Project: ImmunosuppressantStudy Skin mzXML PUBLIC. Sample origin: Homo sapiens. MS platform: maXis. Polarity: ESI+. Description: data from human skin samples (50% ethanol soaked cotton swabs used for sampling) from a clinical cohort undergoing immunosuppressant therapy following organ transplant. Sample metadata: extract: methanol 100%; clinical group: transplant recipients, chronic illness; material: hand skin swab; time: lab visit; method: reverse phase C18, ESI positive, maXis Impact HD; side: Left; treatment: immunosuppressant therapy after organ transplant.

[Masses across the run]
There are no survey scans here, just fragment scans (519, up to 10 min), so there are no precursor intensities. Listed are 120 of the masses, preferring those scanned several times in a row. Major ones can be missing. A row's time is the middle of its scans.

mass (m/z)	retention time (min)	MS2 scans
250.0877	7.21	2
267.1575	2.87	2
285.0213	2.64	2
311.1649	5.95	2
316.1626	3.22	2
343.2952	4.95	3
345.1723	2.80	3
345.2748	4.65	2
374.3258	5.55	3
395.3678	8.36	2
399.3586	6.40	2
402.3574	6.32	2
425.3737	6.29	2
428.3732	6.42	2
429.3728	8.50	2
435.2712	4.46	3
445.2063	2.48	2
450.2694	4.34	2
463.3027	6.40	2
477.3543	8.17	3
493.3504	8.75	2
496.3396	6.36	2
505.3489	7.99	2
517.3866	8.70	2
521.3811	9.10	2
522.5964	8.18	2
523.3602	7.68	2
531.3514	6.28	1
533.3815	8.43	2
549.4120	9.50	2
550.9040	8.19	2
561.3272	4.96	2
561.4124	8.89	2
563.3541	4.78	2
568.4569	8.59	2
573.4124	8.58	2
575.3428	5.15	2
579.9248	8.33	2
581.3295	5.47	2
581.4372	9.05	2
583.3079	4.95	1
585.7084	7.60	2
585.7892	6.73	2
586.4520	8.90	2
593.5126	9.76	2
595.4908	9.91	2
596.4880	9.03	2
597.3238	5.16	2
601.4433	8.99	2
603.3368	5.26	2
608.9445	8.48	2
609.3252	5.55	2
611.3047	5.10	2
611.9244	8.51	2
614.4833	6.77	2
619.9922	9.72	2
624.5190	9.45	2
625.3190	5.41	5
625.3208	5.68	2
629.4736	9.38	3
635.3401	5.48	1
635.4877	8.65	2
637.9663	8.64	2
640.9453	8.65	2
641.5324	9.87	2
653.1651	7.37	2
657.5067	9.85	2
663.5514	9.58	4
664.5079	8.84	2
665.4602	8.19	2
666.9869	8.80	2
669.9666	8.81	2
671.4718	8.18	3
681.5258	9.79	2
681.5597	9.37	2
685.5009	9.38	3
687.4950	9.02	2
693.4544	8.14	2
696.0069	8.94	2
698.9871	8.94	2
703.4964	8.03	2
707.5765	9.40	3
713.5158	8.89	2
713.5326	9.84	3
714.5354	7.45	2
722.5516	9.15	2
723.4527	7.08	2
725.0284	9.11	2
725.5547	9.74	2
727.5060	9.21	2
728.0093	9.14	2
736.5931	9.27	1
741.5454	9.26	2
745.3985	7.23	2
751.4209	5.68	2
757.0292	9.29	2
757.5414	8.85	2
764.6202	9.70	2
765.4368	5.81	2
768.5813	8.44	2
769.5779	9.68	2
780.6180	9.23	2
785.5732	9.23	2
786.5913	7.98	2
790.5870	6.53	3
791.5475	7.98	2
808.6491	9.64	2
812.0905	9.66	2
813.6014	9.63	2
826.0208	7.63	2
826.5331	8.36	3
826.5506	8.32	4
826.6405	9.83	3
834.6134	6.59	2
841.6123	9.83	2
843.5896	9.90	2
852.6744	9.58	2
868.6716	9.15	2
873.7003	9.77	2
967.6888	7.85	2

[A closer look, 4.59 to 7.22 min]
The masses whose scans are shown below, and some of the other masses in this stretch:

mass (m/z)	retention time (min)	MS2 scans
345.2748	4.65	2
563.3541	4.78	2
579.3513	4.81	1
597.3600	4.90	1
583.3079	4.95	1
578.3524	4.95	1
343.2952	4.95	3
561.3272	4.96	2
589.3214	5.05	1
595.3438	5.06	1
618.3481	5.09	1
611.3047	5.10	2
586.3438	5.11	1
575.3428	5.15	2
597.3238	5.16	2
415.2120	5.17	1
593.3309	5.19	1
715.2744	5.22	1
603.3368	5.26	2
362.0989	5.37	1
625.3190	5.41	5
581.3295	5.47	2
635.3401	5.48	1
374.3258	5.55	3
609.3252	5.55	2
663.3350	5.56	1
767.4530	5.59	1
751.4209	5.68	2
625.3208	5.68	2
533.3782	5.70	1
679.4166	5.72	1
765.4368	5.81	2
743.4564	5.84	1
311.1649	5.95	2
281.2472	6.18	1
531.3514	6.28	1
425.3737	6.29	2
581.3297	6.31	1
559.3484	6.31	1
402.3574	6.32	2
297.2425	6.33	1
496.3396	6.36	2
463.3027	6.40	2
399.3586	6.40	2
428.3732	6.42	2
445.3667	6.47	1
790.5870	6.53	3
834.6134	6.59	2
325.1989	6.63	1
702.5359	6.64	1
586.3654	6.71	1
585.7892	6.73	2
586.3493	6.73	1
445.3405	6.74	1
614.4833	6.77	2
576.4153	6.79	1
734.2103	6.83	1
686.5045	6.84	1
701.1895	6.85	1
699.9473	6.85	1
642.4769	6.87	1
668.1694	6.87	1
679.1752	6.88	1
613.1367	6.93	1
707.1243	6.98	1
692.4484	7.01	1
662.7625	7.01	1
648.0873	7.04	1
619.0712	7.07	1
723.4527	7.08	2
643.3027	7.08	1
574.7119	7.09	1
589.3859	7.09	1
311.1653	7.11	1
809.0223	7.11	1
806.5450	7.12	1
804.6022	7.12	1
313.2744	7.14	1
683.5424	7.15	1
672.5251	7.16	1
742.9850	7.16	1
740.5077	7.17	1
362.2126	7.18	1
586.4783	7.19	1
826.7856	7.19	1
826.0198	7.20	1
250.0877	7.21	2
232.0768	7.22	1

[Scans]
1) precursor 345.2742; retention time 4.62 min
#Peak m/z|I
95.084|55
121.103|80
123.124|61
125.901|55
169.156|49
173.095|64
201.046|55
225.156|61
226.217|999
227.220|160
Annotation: [M+H]+ of C18H36N2O4; a weak lead is CCCCCCCCCCCC(=O)NCCN(CCO)CC(=O)O or something close to it. This scan alone may not settle the call. Confidence 0.53.
Peaks:
226.217 = C14H28NO+

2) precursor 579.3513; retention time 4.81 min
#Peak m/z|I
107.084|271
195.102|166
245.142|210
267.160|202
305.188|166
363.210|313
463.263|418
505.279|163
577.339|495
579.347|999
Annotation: Formula: undetermined. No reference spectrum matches.

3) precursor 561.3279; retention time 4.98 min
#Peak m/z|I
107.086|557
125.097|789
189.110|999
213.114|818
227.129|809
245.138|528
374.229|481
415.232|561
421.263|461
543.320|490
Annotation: Best ion formula, uncertain: C28H49O11+. This scan alone may not settle the call.

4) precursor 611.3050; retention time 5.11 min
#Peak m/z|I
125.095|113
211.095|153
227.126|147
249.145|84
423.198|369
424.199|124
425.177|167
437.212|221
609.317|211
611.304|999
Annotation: Best ion formula, uncertain: C29H48NaO12+.
Peaks:
125.095 = C8H13O+
211.095 = C9H16NaO4+
249.145 = C13H22NaO3+
423.198 = C20H32NaO8+
425.177 = C19H30NaO9+
437.212 = C21H34NaO8+
611.304 = precursor

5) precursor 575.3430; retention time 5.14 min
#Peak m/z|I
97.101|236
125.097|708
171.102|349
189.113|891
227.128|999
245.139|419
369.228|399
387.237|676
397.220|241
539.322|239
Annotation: Best ion formula, uncertain: C29H51O11+.
Peaks:
97.101 = C7H13+
125.097 = C8H13O+
171.102 = C9H15O3+
189.113 = C9H17O4+
227.128 = C12H19O4+
245.139 = C12H21O5+
369.228 = C20H33O6+
387.237 = C20H35O7+
539.322 = C29H47O9+ (2 H2O lost)

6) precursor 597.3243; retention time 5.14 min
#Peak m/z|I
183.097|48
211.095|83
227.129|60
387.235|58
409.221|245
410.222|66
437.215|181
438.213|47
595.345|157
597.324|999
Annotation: Best ion formula, uncertain: C29H50NaO11+.
Peaks:
211.095 = C9H16NaO4+
437.215 = C21H34NaO8+
597.324 = precursor

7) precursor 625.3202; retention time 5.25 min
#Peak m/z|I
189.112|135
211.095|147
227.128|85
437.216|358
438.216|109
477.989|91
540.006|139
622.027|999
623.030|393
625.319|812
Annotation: Best ion formula, uncertain: C30H50NaO12+. This scan alone may not settle the call. Much of the strong signal is not assigned to this ion.

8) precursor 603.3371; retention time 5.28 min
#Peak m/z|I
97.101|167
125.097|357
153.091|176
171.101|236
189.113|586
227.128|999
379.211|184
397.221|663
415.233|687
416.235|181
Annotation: Best ion formula, uncertain: C30H51O12+.
Peaks:
97.101 = C7H13+
125.097 = C8H13O+
153.091 = C9H13O2+
171.101 = C9H15O3+
189.113 = C9H17O4+
227.128 = C12H19O4+
379.211 = C21H31O6+
397.221 = C21H33O7+
415.233 = C21H35O8+

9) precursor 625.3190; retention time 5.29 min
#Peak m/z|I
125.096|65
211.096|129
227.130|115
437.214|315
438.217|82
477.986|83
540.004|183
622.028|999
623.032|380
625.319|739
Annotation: Ion formula C30H50NaO12+; adduct and structure open. Another ion of the same compound would help confirm this. Much of the strong signal is not assigned to this ion.

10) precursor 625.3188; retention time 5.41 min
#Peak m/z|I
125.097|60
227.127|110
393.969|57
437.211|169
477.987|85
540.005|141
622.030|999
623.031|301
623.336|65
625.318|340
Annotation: Best ion formula, uncertain: C30H50NaO12+. This scan alone may not settle the call. Much of the strong signal is not assigned to this ion.

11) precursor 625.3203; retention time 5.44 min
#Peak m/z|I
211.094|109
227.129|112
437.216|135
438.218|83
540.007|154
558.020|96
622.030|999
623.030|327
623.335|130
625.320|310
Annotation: Best ion formula, uncertain: C30H50NaO12+. This scan alone may not settle the call. Much of the strong signal is not assigned to this ion.

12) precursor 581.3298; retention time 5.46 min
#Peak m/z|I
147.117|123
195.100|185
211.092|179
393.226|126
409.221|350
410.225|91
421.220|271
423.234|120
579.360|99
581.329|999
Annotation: By mass alone: 147.117 C11H15+. Formula: undetermined. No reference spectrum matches.

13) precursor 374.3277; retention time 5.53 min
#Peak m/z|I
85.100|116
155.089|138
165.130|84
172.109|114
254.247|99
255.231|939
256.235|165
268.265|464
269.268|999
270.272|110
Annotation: Best ion formula, uncertain: C21H44NO4+.

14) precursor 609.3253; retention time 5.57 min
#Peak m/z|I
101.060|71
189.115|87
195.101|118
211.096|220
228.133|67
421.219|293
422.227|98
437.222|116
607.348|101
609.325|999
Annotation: Best ion formula, uncertain: C30H50NaO11+.
Peaks:
101.060 = C5H9O2+
211.096 = C11H15O4+
421.219 = C21H34NaO7+
422.227 = C21H35NaO7+•
609.325 = precursor

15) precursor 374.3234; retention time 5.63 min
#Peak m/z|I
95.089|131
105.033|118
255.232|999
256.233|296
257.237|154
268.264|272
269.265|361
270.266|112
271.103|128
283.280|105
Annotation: Formula: undetermined. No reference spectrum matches.

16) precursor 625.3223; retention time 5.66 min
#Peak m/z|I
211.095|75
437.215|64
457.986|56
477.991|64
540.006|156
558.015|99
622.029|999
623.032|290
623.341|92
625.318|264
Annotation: Best ion formula, uncertain: C30H50NaO12+. This scan alone may not settle the call. Much of the strong signal is not assigned to this ion.

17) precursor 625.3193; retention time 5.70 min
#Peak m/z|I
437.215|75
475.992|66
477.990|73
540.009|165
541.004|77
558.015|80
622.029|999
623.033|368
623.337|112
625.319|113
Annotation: Best ion formula, uncertain: C30H50NaO12+. This scan alone may not settle the call. Much of the strong signal is not assigned to this ion.

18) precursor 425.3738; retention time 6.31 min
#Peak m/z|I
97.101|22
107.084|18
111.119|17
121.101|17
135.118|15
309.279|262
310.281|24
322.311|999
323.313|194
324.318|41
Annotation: [M+H]+ of C25H48N2O3; a weak lead is CCCCCCCCC=CCCCCCCCC(=O)NCCC[N+](C)(C)CC(=O)[O-] or something close to it. Confidence 0.67.
Peaks:
309.279 = C20H37O2+
322.311 = C21H40NO+

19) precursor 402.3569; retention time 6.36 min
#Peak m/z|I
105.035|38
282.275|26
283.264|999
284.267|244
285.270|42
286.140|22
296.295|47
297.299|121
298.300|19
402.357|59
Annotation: Best ion formula, uncertain: C23H48NO4+. This scan alone may not settle the call. Confidence 0.68.
Peaks:
296.295 = C19H38NO+
402.357 = precursor

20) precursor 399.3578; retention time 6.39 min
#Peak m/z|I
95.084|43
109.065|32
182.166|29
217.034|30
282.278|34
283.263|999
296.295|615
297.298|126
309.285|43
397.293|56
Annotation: C23H47N2O3+; most likely C23H46N2O3 as [M+H]+. No structure assigned. This scan alone may not settle the call. Confidence 0.82.
Candidates for C23H46N2O3 [M+H]+, with the chance of each:
pendecamaine, CCCCCCCCCCCCCCCC(=O)NCCC[N+](C)(C)CC(=O)[O-]: 0.37
other: 0.63
Peaks:
296.295 = C19H38NO+

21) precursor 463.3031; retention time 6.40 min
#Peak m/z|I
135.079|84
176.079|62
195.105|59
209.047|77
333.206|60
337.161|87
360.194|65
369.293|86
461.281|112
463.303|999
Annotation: Best ion formula, uncertain: C25H44NaO6+. Another ion of the same compound would help confirm this.

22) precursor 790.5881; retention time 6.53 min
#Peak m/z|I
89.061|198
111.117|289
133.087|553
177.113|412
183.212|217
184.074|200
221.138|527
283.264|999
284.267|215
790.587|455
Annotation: Best ion formula, uncertain: C39H84NO14+. This scan alone may not settle the call. Confidence 0.67.
Candidates for C39H80O14 [M+NH4]+, with the chance of each:
CCCCCCCCCCCCCOCCOCCOCCOCCOCCOCCOCCOCCOCCOCCOCCOCCOCCO: 0.27
other: 0.73
Peaks:
89.061 = C4H9O2+
111.117 = C8H15+
133.087 = C6H13O3+
177.113 = C8H17O4+
183.212 = C13H27+
221.138 = C10H21O5+
790.587 = precursor

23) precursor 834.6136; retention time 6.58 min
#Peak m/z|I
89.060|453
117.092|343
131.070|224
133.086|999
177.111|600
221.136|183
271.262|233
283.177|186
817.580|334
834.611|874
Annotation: Best ion formula, uncertain: C41H88NO15+. Confidence 0.58.
Candidates for C41H84O15 [M+NH4]+, with the chance of each:
CCCCCCCCCCCCCOCCOCCOCCOCCOCCOCCOCCOCCOCCOCCOCCOCCOCCOCCO: 0.22
other: 0.78
Peaks:
89.060 = C4H9O2+
117.092 = C6H13O2+
131.070 = C6H11O3+
133.086 = C6H13O3+
177.111 = C8H17O4+
271.262 = C17H35O2+
283.177 = C12H27O7+
834.611 = precursor

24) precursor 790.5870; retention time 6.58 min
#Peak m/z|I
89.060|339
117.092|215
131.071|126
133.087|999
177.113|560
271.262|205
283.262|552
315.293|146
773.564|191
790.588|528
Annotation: [M+NH4]+ of C39H80O14; a weak lead is CCCCCCCCCCCCCOCCOCCOCCOCCOCCOCCOCCOCCOCCOCCOCCOCCOCCO or something close to it. Confidence 0.51. Likely class: Organooxygen compounds.
Candidates for C39H80O14 [M+NH4]+, with the chance of each:
CCCCCCCCCCCCCOCCOCCOCCOCCOCCOCCOCCOCCOCCOCCOCCOCCOCCO: 0.41
CC(C)CCCCCCCCCCOCCOCCOCCOCCOCCOCCOCCOCCOCCOCCOCCOCCOCCO: 0.05
other: 0.54
Peaks:
89.060 = C4H9O2+
117.092 = C6H13O2+
131.071 = C6H11O3+
133.087 = C6H13O3+
177.113 = C8H17O4+
271.262 = C17H35O2+
315.293 = C22H37N+•
773.564 = C39H81O14+ (NH3 lost)
790.588 = precursor

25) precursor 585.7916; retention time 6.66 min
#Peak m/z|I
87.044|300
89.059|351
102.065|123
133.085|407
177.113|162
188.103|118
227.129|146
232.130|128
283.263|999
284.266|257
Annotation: By mass alone: 89.059 C4H9O2+, 87.044 C4H7O2+. Often a marker: 89.059 (polyethylene glycol unit); isomers are possible. Formula: undetermined. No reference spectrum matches.

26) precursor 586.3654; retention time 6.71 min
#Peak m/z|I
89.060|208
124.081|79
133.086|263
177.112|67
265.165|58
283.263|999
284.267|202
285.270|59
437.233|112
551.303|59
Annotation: By mass alone: 89.060 C4H9O2+. Often a marker: 89.060 (polyethylene glycol unit); isomers are possible. Formula: undetermined. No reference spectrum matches.

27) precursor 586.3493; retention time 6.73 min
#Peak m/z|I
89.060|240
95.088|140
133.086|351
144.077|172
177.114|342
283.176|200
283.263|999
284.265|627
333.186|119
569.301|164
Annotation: By mass alone: 89.060 C4H9O2+. Often a marker: 89.060 (polyethylene glycol unit); isomers are possible. Formula: undetermined. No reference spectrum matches.

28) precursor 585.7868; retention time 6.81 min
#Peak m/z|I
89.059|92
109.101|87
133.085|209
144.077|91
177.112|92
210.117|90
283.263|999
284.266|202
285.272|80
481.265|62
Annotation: By mass alone: 109.101 C8H13+, 89.059 C4H9O2+. Formula: undetermined. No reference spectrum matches.

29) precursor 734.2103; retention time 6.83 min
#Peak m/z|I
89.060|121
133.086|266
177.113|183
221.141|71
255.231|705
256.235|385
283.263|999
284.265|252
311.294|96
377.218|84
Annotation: By mass alone: 89.060 C4H9O2+. Formula: undetermined. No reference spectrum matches.

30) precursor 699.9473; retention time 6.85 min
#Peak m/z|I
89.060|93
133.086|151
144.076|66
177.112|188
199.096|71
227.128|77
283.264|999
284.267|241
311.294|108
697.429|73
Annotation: By mass alone: 144.076 C5H10N3O2+, 89.060 C4H9O2+. Formula: undetermined. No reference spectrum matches.

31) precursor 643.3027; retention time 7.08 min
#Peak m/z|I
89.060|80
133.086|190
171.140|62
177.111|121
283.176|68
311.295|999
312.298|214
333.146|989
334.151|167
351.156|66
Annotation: Ion formula C40H44NaO6+; adduct and structure open.

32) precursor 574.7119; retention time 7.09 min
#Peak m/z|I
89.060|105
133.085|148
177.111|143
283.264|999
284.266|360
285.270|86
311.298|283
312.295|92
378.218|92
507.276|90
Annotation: By mass alone: 89.060 C4H9O2+. Formula: undetermined. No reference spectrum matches.

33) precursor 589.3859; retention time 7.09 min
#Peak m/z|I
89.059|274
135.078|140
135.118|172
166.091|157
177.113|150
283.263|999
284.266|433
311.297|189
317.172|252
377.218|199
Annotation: By mass alone: 89.059 C4H9O2+. Often a marker: 89.059 (polyethylene glycol unit); isomers are possible. Formula: undetermined. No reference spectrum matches.

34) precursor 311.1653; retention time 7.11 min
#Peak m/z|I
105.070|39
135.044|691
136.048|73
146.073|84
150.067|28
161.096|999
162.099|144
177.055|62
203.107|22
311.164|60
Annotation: [M+H]+, C20H22O3, COc1ccc(C(=O)CC(=O)c2ccc(C(C)(C)C)cc2)cc1, Avobenzone [level 2]. Class: Phenylpropanoids and polyketides / Linear 1,3-diarylpropanoids.
Peaks:
105.070 = C8H9+
135.044 = C8H7O2+ methylenedioxybenzyl or methoxybenzoyl
161.096 = C11H13O+ from *C(=O)c1ccc(C(C)(C)C)cc1
177.055 = C10H9O3+ from *C(=O)CC(=O)c1ccc(OC)cc1
203.107 = C13H15O2+ from *C(=O)CC(=O)c1ccc(C(C)(C)C)cc1
311.164 = precursor

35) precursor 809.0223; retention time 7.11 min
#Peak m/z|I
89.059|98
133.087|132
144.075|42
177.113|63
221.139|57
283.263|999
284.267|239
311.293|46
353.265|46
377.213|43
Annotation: By mass alone: 133.087 C6H13O3+, 89.059 C4H9O2+. Formula: undetermined. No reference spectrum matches.

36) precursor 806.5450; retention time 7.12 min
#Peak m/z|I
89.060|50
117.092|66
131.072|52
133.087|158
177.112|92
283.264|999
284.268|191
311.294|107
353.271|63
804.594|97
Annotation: By mass alone: 133.087 C6H13O3+, 117.092 C6H13O2+, 89.060 C4H9O2+. Often a marker: 133.087 (polyethylene glycol unit); isomers are possible. Formula: undetermined. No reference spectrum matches.

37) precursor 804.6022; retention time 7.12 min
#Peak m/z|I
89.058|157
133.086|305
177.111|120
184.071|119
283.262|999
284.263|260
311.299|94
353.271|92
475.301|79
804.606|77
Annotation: C40H86NO14+; most likely C40H82O14 as [M+NH4]+. No structure assigned. This scan alone may not settle the call. Confidence 0.72.
Candidates for C40H82O14 [M+NH4]+, with the chance of each:
CCCCCCCCCCCCCCOCCOCCOCCOCCOCCOCCOCCOCCOCCOCCOCCOCCOCCO: 0.29
other: 0.71
Peaks:
133.086 = C6H13O3+
804.606 = precursor

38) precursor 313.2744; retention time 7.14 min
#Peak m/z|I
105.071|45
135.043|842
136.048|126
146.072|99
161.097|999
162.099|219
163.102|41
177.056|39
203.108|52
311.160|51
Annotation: Best ion formula, uncertain: C19H37O3+. This scan alone may not settle the call.

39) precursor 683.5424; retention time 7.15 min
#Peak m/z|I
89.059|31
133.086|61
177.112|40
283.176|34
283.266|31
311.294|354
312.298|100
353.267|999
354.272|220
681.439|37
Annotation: Ion formula C38H76NaO8+; adduct and structure open. This scan alone may not settle the call. Confidence 0.91.
Peaks:
311.294 = C20H39O2+

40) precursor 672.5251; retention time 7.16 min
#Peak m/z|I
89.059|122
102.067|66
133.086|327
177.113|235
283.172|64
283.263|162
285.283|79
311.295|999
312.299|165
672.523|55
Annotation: Best ion formula, uncertain: C34H74NO11+. Confidence 0.61. Likely class: Organooxygen compounds.
Candidates for C34H70O11 [M+NH4]+, with the chance of each:
CCCCCCCCCCCCCCOCCOCCOCCOCCOCCOCCOCCOCCOCCOCCO: 0.28
CCCCCCCCCCCCCCC(O)COCCOCCOCCOCCOCCOCCOCCOCCOCCO (in silico): 0.03
other: 0.69
Peaks:
89.059 = C4H9O2+
133.086 = C6H13O3+
177.113 = C8H17O4+
311.295 = C20H39O2+
672.523 = precursor

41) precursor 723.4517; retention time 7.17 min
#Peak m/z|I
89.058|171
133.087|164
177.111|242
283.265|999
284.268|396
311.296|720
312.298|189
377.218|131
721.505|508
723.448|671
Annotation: By mass alone: 133.087 C6H13O3+. Often a marker: 133.087 (polyethylene glycol unit); isomers are possible. Formula: undetermined. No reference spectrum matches.

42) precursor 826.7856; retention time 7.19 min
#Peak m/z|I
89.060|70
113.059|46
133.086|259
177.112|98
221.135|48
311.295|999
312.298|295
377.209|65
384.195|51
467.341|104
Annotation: By mass alone: 133.086 C6H13O3+, 89.060 C4H9O2+. Often a marker: 133.086 (polyethylene glycol unit); isomers are possible. Formula: undetermined. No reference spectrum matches.

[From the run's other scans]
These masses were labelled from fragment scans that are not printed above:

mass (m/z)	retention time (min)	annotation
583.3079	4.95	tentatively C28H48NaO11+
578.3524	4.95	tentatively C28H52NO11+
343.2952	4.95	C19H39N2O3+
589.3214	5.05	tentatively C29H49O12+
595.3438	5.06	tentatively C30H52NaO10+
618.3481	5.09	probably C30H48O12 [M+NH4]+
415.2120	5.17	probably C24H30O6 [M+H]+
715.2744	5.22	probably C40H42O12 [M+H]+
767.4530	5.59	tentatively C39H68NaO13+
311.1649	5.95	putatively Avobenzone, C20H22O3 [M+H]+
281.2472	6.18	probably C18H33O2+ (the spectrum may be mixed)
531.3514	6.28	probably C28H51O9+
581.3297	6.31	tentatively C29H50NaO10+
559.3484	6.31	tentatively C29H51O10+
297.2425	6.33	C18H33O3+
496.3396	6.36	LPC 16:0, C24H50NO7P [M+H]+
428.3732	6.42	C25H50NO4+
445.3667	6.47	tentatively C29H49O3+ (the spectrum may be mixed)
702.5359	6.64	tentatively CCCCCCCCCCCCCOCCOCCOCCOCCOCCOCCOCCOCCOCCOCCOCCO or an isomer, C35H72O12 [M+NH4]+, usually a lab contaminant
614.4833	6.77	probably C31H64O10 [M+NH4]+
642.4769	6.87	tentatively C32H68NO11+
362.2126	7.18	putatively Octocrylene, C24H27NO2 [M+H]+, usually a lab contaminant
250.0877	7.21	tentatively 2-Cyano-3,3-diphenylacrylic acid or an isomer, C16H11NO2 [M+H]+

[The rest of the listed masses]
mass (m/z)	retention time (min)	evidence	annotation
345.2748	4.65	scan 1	tentatively CCCCCCCCCCCC(=O)NCCN(CCO)CC(=O)O or an isomer, C18H36N2O4 [M+H]+, usually a lab contaminant
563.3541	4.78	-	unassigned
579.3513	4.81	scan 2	unassigned
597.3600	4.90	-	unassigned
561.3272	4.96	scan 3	tentatively C28H49O11+
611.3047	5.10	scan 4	tentatively C29H48NaO12+
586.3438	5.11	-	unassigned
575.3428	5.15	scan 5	tentatively C29H51O11+
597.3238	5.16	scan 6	tentatively C29H50NaO11+
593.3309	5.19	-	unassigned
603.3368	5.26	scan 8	tentatively C30H51O12+
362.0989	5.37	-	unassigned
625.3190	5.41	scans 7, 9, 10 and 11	tentatively C30H50NaO12+ (the spectrum may be mixed)
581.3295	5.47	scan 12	unassigned
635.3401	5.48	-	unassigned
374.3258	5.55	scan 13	tentatively C21H44NO4+
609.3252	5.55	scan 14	tentatively C30H50NaO11+
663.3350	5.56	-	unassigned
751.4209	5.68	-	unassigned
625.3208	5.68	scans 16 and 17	tentatively C30H50NaO12+ (the spectrum may be mixed)
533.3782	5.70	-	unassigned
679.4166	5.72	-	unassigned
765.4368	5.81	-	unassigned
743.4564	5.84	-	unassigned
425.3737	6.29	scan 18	tentatively CCCCCCCCC=CCCCCCCCC(=O)NCCC[N+](C)(C)CC(=O)[O-] or an isomer, C25H48N2O3 [M+H]+, usually a lab contaminant
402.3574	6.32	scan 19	tentatively C23H48NO4+
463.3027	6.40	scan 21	tentatively C25H44NaO6+
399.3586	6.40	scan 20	probably C23H46N2O3 [M+H]+
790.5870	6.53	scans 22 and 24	tentatively CCCCCCCCCCCCCOCCOCCOCCOCCOCCOCCOCCOCCOCCOCCOCCOCCOCCO or an isomer, C39H80O14 [M+NH4]+, usually a lab contaminant
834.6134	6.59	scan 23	tentatively C41H88NO15+
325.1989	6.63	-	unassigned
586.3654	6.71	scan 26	unassigned
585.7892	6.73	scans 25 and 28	unassigned
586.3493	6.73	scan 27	unassigned
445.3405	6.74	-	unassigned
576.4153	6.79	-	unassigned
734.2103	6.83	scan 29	unassigned
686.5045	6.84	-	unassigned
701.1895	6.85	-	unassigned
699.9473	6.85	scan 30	unassigned
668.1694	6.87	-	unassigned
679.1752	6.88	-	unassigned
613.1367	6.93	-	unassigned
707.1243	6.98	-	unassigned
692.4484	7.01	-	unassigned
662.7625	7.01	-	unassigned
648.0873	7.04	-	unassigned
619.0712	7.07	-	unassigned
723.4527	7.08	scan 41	unassigned
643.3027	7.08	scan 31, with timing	probably [2M+Na]+ of the molecule that gives 311.1653 (putatively Avobenzone)
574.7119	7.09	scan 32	unassigned
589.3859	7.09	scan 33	unassigned
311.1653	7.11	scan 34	putatively Avobenzone, C20H22O3 [M+H]+
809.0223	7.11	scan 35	unassigned
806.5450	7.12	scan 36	unassigned
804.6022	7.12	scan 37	probably C40H82O14 [M+NH4]+
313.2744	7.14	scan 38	tentatively C19H37O3+
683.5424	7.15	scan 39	probably C38H76NaO8+
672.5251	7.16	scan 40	tentatively C34H74NO11+
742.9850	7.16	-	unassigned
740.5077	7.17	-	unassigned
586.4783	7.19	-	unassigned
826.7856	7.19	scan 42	unassigned
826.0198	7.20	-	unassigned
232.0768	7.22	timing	probably [M+H-H2O]+ of the molecule that gives 250.0877 (tentatively 2-Cyano-3,3-diphenylacrylic acid or an isomer)

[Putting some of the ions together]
- At 7.11 min, 2 masses probably come from one molecule, putatively Avobenzone (C20H22O3): 311.1653 [M+H]+ and 643.3027 [2M+Na]+.
- At 7.21 min, 2 masses probably come from one molecule, tentatively 2-Cyano-3,3-diphenylacrylic acid or an isomer (C16H11NO2): 250.0877 [M+H]+ and 232.0768 [M+H-H2O]+.